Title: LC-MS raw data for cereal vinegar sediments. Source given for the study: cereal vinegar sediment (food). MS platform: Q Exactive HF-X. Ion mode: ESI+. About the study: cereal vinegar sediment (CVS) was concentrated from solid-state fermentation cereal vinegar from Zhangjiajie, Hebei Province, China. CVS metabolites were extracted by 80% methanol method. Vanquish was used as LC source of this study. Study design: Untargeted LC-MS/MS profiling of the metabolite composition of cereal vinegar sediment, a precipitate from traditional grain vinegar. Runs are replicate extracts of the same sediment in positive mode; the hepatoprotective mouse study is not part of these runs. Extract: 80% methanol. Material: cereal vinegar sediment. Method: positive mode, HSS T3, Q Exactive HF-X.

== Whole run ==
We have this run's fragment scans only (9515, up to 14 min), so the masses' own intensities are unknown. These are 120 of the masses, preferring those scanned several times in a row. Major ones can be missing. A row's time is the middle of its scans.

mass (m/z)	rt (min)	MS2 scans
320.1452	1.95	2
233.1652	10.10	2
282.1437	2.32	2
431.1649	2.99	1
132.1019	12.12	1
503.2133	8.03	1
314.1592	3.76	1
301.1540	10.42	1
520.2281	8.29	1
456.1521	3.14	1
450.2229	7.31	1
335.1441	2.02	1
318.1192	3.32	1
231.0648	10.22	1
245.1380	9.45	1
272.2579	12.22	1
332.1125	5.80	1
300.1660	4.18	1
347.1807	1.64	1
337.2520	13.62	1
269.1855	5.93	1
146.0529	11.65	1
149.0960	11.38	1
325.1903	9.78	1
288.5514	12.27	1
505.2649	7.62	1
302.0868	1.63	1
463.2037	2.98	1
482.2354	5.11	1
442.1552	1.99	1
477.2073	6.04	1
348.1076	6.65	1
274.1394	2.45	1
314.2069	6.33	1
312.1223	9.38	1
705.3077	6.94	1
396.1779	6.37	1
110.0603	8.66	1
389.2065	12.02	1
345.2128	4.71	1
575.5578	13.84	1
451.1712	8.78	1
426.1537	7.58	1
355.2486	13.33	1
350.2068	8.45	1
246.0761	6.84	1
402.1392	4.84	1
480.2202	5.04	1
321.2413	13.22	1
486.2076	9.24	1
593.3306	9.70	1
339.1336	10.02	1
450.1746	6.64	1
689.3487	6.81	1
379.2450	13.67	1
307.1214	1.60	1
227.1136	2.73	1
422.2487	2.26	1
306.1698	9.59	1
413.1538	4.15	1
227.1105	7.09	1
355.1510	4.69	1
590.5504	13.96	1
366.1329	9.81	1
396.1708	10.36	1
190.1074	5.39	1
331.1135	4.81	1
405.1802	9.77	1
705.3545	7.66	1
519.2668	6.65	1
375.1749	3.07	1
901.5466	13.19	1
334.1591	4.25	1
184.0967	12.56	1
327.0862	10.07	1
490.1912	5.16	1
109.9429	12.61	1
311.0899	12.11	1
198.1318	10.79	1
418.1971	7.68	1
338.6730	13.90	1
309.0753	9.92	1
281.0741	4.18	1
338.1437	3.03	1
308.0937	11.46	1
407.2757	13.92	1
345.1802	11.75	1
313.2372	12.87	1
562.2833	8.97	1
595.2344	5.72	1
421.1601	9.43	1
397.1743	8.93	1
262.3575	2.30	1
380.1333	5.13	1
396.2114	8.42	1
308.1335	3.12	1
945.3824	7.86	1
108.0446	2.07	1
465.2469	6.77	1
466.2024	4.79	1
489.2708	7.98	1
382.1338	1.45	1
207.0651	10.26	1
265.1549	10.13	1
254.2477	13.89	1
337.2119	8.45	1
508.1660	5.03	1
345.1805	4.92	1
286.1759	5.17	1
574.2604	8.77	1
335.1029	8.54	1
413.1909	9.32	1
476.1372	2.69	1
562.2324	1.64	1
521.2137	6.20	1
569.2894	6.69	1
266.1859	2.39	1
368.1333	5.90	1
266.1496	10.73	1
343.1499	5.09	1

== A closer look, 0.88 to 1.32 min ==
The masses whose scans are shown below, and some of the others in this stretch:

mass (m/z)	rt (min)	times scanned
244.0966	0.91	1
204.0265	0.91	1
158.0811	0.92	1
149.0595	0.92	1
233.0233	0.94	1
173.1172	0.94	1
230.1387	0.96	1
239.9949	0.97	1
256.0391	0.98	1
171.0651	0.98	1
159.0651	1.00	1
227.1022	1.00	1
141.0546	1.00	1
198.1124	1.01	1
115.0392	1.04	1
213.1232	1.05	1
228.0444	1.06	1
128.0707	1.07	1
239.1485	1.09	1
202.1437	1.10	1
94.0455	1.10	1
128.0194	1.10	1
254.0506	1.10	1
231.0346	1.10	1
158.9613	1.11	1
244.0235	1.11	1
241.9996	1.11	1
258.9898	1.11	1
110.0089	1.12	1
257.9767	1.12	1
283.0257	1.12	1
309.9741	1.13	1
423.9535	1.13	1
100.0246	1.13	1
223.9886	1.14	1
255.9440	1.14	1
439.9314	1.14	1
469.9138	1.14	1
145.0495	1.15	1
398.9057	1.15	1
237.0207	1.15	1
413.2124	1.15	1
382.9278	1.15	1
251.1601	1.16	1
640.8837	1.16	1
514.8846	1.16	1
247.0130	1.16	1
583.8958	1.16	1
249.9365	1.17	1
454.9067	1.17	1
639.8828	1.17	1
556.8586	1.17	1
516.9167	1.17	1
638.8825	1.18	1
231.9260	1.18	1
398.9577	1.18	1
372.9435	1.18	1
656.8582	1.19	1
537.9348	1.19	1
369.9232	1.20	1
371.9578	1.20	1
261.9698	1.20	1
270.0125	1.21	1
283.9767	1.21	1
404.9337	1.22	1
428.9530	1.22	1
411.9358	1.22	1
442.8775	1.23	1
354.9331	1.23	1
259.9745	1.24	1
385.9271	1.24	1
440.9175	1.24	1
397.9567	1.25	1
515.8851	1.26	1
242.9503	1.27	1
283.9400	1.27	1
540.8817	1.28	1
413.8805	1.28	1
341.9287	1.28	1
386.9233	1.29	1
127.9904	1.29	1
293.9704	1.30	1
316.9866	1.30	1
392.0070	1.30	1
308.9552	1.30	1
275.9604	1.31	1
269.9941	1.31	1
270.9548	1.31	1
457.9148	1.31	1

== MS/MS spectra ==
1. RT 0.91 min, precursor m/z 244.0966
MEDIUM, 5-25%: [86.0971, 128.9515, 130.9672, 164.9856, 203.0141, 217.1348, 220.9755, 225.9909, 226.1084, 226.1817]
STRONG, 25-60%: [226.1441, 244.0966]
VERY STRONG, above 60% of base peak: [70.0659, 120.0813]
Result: Composition C14H14NO3+; not identified further.
Peak formulas, by exact mass: 70.0659 C4H8N+; 120.0813 C8H10N+; 244.0966 C14H14NO3+ precursor

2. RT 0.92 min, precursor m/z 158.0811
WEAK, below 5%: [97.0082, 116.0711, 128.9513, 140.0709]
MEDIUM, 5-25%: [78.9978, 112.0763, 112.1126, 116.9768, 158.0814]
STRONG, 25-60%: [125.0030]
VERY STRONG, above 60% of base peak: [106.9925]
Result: Composition C7H12NO3+; not identified further. Much of the strong signal is not assigned to this ion.

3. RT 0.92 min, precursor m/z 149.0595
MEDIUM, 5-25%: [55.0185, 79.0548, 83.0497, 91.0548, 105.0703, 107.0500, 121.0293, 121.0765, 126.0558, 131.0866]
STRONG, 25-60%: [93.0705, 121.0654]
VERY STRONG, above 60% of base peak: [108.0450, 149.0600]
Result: Composition C9H9O2+; not identified further.
Peak formulas, by exact mass: 55.0185 C3H3O+ loss of C6H6O; 79.0548 C6H7+ loss of C3H2O2; 83.0497 C5H7O+ loss of C4H2O; 91.0548 C7H7+ loss of C2H2O2; 93.0705 C7H9+ loss of C2O2; 105.0703 C8H9+ loss of CO2; 107.0500 C7H7O+ loss of C2H2O; 121.0293 C7H5O2+ loss of C2H4; 121.0654 C8H9O+ loss of CO; 149.0600 C9H9O2+ precursor

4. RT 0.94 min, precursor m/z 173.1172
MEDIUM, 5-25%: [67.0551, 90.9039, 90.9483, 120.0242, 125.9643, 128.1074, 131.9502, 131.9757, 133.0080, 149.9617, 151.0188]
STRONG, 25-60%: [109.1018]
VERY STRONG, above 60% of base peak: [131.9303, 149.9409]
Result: Best ion formula, uncertain: C9H17O3+. Much of the strong signal is not assigned to this ion.

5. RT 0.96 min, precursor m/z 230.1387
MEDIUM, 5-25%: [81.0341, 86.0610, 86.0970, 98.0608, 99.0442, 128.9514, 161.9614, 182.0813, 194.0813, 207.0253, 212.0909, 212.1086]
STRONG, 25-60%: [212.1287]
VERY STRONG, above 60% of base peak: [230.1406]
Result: Composition C11H20NO4+; not identified further.

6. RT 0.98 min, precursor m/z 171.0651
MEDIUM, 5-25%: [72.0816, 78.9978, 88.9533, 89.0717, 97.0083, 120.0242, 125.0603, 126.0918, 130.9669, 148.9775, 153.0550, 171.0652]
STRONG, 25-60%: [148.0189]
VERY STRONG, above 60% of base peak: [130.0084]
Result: Best ion formula, uncertain: C8H11O4+. Much of the strong signal is not assigned to this ion.

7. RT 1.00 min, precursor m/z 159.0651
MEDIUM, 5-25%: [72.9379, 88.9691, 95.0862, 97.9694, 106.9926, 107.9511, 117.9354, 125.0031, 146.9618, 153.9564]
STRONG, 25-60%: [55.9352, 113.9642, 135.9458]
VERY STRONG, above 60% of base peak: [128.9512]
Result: Best ion formula, uncertain: C7H11O4+. Another ion of the same compound would help confirm this. Much of the strong signal is not assigned to this ion.

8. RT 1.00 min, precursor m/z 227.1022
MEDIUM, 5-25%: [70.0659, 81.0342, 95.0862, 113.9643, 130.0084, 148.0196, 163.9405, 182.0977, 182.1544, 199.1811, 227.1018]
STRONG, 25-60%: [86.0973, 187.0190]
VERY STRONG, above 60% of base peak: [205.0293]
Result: Small ions: 95.0862 C7H11+, 86.0973 C5H12N+, 81.0342 C5H5O+, 70.0659 C4H8N+. No confident formula. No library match.

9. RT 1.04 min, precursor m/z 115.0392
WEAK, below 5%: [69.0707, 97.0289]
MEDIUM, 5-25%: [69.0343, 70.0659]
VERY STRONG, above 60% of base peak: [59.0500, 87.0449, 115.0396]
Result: Composition C5H7O3+; not identified further.
Peak formulas, by exact mass: 59.0500 C3H7O+ loss of C2O2; 69.0343 C4H5O+ loss of CH2O2; 87.0449 C4H7O2+ loss of CO; 115.0396 C5H7O3+ precursor

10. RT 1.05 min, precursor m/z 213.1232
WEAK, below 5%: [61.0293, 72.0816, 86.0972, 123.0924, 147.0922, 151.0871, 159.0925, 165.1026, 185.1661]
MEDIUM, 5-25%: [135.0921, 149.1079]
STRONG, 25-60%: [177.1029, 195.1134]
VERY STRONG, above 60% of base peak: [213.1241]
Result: Likely formula C10H16N2O3 ([M+H]+, ion C10H17N2O3+).
Peak formulas, by exact mass: 61.0293 C2H5O2+; 72.0816 C4H10N+; 86.0972 C5H12N+; 123.0924 C7H11N2+ loss of C3H6O3; 135.0921 C8H11N2+ loss of C2H6O3; 147.0922 C9H11N2+; 149.1079 C9H13N2+ loss of CH2O2 + H2O; 151.0871 C8H11N2O+ loss of C2H6O2; 165.1026 C9H13N2O+ loss of CH4O2; 177.1029 C10H13N2O+ loss of 2 H2O; 195.1134 C10H15N2O2+ loss of H2O; 213.1241 C10H17N2O3+ precursor
Ranked candidates for C10H16N2O3 [M+H]+: 0.08 Cc1cnc(C)c(CC(O)C(O)CO)n1 (in silico); 0.07 4-(5,6-dimethylpyrazin-2-yl)butane-1,2,3-triol, Cc1ncc(CC(O)C(O)CO)nc1C; 0.04 Cc1cnc(CC(O)C(O)CO)c(C)n1 (in silico); 0.81 something else

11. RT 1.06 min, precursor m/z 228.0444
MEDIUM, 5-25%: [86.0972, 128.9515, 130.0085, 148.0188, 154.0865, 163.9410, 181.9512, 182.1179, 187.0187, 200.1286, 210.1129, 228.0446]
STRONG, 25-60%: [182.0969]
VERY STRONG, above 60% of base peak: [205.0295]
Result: No confident formula. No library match.

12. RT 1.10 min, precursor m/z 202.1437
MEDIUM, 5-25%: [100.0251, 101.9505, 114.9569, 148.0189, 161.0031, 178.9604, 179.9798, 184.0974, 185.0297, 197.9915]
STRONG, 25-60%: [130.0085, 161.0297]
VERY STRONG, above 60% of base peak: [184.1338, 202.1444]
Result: Composition C10H20NO3+; not identified further.

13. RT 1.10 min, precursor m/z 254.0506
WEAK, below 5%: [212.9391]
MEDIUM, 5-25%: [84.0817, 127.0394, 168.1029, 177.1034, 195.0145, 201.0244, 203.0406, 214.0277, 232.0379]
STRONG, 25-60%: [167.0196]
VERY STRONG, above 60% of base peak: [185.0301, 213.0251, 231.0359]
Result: Small ions: 84.0817 C5H10N+. No confident formula. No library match.

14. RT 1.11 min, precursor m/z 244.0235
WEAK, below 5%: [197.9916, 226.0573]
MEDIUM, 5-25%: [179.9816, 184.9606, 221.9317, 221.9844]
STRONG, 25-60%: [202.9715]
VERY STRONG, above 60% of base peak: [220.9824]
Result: Likely inorganic or metal-containing ion.

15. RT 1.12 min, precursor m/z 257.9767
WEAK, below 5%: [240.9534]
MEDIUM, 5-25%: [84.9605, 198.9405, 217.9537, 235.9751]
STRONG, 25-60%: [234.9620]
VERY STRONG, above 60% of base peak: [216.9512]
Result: Likely inorganic or metal-containing ion.

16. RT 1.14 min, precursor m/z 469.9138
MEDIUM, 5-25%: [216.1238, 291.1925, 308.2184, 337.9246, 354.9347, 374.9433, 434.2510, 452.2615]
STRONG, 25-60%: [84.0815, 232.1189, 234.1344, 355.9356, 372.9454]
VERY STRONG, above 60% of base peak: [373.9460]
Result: Small ions: 84.0815 C5H10N+. No confident formula. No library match.

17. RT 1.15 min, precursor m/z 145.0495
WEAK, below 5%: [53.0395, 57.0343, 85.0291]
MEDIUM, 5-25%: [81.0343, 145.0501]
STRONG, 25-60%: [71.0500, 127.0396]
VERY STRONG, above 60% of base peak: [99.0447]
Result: Composition C6H9O4+; not identified further.
Peak formulas, by exact mass: 71.0500 C4H7O+ loss of C2H2O3; 81.0343 C5H5O+ loss of CH2O2 + H2O; 85.0291 C4H5O2+ loss of C2H4O2; 99.0447 C5H7O2+ loss of CH2O2; 127.0396 C6H7O3+ loss of H2O; 145.0501 C6H9O4+ precursor

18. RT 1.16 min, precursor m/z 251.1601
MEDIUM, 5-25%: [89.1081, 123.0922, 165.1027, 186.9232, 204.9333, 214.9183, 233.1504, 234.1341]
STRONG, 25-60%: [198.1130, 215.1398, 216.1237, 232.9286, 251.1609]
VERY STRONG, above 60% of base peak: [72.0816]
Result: Likely formula C10H22N2O5 ([M+H]+, ion C10H23N2O5+). Class: Organooxygen compounds.
Peak formulas, by exact mass: 72.0816 C4H10N+; 89.1081 C4H13N2+; 123.0922 C7H11N2+; 165.1027 C9H13N2O+; 198.1130 C10H16NO3+ loss of 2 H2O + NH3; 215.1398 C10H19N2O3+ loss of 2 H2O; 216.1237 C10H18NO4+ loss of H2O + NH3; 233.1504 C10H21N2O4+ loss of H2O; 234.1341 C10H20NO5+ loss of NH3; 251.1609 C10H23N2O5+ precursor

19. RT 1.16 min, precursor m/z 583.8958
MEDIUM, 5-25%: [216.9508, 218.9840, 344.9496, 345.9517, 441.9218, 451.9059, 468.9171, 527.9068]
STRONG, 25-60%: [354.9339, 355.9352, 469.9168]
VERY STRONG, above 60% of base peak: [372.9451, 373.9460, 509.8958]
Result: Likely inorganic or metal-containing ion.

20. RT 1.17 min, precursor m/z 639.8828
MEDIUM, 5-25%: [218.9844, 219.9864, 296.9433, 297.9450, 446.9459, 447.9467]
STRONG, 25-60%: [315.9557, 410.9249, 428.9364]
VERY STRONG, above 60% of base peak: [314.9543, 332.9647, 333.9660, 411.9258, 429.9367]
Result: Likely inorganic or metal-containing ion.

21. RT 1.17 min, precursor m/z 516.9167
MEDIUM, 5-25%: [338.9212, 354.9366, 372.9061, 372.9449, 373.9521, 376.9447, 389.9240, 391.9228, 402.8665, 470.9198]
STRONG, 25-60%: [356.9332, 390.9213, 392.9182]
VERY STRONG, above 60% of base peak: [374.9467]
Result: Likely inorganic or metal-containing ion.

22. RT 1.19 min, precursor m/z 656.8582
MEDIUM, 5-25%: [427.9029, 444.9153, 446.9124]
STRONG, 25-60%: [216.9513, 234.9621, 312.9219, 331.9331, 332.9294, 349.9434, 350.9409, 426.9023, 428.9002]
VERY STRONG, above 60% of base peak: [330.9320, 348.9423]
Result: Likely inorganic or metal-containing ion.

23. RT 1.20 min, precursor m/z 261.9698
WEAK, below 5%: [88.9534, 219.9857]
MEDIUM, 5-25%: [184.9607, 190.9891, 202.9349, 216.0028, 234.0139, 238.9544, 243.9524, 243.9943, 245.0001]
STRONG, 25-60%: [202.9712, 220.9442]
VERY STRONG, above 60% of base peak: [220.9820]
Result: Likely inorganic or metal-containing ion.

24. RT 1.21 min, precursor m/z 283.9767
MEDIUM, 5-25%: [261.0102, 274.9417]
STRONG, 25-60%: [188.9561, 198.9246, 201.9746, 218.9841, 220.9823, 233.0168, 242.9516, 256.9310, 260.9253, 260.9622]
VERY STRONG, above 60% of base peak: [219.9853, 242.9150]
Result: Likely inorganic or metal-containing ion.

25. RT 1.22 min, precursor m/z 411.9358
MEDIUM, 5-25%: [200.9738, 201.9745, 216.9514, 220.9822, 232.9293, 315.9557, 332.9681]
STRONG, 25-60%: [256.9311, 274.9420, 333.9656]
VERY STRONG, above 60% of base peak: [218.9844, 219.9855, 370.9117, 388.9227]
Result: Likely inorganic or metal-containing ion.

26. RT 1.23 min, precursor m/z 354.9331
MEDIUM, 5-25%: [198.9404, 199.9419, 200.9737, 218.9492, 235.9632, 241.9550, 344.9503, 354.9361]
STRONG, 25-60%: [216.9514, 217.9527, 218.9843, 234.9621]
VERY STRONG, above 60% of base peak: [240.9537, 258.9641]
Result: Likely inorganic or metal-containing ion.

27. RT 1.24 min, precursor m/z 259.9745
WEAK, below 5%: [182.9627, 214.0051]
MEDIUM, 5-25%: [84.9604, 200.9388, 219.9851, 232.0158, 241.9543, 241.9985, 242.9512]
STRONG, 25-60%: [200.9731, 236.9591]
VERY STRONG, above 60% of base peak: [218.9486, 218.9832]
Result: Likely inorganic or metal-containing ion.

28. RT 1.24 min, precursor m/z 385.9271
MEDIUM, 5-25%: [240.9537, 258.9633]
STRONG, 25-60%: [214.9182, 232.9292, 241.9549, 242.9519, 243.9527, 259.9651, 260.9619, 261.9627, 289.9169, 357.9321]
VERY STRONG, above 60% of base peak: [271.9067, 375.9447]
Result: Likely inorganic or metal-containing ion.

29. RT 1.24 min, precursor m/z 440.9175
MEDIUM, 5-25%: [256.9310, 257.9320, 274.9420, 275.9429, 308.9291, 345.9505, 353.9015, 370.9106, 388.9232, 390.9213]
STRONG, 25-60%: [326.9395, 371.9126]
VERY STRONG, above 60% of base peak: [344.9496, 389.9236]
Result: Likely inorganic or metal-containing ion.

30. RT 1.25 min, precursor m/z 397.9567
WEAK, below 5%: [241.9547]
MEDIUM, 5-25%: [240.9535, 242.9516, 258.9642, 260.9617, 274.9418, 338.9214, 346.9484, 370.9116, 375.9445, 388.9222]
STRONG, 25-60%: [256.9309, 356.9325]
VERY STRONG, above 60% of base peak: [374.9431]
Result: Likely inorganic or metal-containing ion.

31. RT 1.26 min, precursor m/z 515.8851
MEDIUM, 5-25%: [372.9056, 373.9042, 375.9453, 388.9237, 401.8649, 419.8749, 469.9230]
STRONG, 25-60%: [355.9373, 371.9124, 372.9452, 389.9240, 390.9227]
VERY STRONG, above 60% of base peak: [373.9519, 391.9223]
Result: Likely inorganic or metal-containing ion.

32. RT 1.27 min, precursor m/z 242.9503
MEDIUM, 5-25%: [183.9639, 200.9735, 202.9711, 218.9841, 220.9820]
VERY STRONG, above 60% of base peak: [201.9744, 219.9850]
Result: Likely inorganic or metal-containing ion.

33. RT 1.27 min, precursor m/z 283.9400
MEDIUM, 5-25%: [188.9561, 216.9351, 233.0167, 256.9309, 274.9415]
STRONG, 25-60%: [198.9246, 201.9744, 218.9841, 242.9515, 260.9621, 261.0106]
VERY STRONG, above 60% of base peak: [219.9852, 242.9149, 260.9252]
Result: Best ion formula, uncertain: C6H7BrNO7+. Much of the strong signal is not assigned to this ion.

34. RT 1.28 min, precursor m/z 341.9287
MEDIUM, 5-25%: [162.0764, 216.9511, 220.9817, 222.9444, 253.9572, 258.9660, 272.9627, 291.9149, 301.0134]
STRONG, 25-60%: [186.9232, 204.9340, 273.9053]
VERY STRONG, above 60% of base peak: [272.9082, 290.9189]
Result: Likely inorganic or metal-containing ion.

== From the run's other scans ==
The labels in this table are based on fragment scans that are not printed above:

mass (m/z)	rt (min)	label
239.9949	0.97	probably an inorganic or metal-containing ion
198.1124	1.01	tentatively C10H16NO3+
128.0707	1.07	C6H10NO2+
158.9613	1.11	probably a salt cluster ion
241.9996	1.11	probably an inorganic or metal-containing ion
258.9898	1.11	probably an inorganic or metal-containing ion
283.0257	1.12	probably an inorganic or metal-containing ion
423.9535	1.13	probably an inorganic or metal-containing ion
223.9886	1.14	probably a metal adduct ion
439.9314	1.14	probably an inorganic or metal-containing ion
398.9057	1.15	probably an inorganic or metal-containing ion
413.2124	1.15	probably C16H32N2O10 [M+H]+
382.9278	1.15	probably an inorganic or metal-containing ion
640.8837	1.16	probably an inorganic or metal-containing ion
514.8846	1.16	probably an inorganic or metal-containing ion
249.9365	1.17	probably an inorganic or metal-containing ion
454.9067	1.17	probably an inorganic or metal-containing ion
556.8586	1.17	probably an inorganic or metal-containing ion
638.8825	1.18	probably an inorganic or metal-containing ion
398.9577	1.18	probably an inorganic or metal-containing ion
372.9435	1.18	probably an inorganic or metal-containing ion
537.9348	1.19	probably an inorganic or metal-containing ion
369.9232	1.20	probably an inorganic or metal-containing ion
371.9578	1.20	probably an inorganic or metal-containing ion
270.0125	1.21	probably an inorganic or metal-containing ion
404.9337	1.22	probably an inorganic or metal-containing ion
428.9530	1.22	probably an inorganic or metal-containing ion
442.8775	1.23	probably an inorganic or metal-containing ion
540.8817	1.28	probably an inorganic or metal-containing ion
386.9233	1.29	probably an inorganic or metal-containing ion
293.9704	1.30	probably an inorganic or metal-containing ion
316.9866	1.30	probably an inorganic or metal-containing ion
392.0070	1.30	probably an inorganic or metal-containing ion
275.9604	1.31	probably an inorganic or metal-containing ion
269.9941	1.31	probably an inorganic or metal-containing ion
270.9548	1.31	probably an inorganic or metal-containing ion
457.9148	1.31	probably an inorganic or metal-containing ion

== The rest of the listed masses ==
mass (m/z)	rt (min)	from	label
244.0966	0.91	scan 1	C14H14NO3+
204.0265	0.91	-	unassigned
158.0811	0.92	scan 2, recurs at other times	probably C7H12NO3+ (the spectrum may be mixed) (perhaps background, or a peak's tail)
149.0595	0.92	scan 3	C9H9O2+
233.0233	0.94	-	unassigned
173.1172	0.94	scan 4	tentatively C9H17O3+ (the spectrum may be mixed)
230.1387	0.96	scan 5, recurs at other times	probably C11H20NO4+ (perhaps background, or a peak's tail)
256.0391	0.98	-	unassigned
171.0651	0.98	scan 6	tentatively C8H11O4+ (the spectrum may be mixed)
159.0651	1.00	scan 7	tentatively C7H11O4+ (the spectrum may be mixed)
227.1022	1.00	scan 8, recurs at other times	unassigned (perhaps background, or a peak's tail)
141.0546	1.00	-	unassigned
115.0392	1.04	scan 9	C5H7O3+
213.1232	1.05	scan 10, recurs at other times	probably C10H16N2O3 [M+H]+ (perhaps background, or a peak's tail)
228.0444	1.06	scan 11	unassigned
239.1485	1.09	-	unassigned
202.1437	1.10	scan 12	probably C10H20NO3+
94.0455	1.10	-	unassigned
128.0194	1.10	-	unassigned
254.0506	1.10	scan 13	unassigned
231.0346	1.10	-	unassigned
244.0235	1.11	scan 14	probably an inorganic or metal-containing ion
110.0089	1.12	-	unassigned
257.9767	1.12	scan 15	probably an inorganic or metal-containing ion
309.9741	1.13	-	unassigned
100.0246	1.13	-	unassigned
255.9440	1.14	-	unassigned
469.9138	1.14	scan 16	unassigned
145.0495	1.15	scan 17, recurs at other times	C6H9O4+ (perhaps background, or a peak's tail)
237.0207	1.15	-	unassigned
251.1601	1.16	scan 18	probably C10H22N2O5 [M+H]+
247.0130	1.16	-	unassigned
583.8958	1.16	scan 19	probably an inorganic or metal-containing ion
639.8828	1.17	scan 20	probably an inorganic or metal-containing ion
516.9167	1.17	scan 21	probably an inorganic or metal-containing ion
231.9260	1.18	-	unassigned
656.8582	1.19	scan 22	probably an inorganic or metal-containing ion
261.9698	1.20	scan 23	probably an inorganic or metal-containing ion
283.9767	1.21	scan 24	probably an inorganic or metal-containing ion
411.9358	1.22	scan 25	probably an inorganic or metal-containing ion
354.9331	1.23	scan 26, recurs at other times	probably an inorganic or metal-containing ion (perhaps background, or a peak's tail)
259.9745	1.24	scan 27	probably an inorganic or metal-containing ion
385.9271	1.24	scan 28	probably an inorganic or metal-containing ion
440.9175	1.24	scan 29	probably an inorganic or metal-containing ion
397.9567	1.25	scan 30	probably an inorganic or metal-containing ion
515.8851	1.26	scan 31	probably an inorganic or metal-containing ion
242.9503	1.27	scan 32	probably an inorganic or metal-containing ion
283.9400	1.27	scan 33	tentatively C6H7BrNO7+ (the spectrum may be mixed)
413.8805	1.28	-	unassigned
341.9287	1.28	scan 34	probably an inorganic or metal-containing ion
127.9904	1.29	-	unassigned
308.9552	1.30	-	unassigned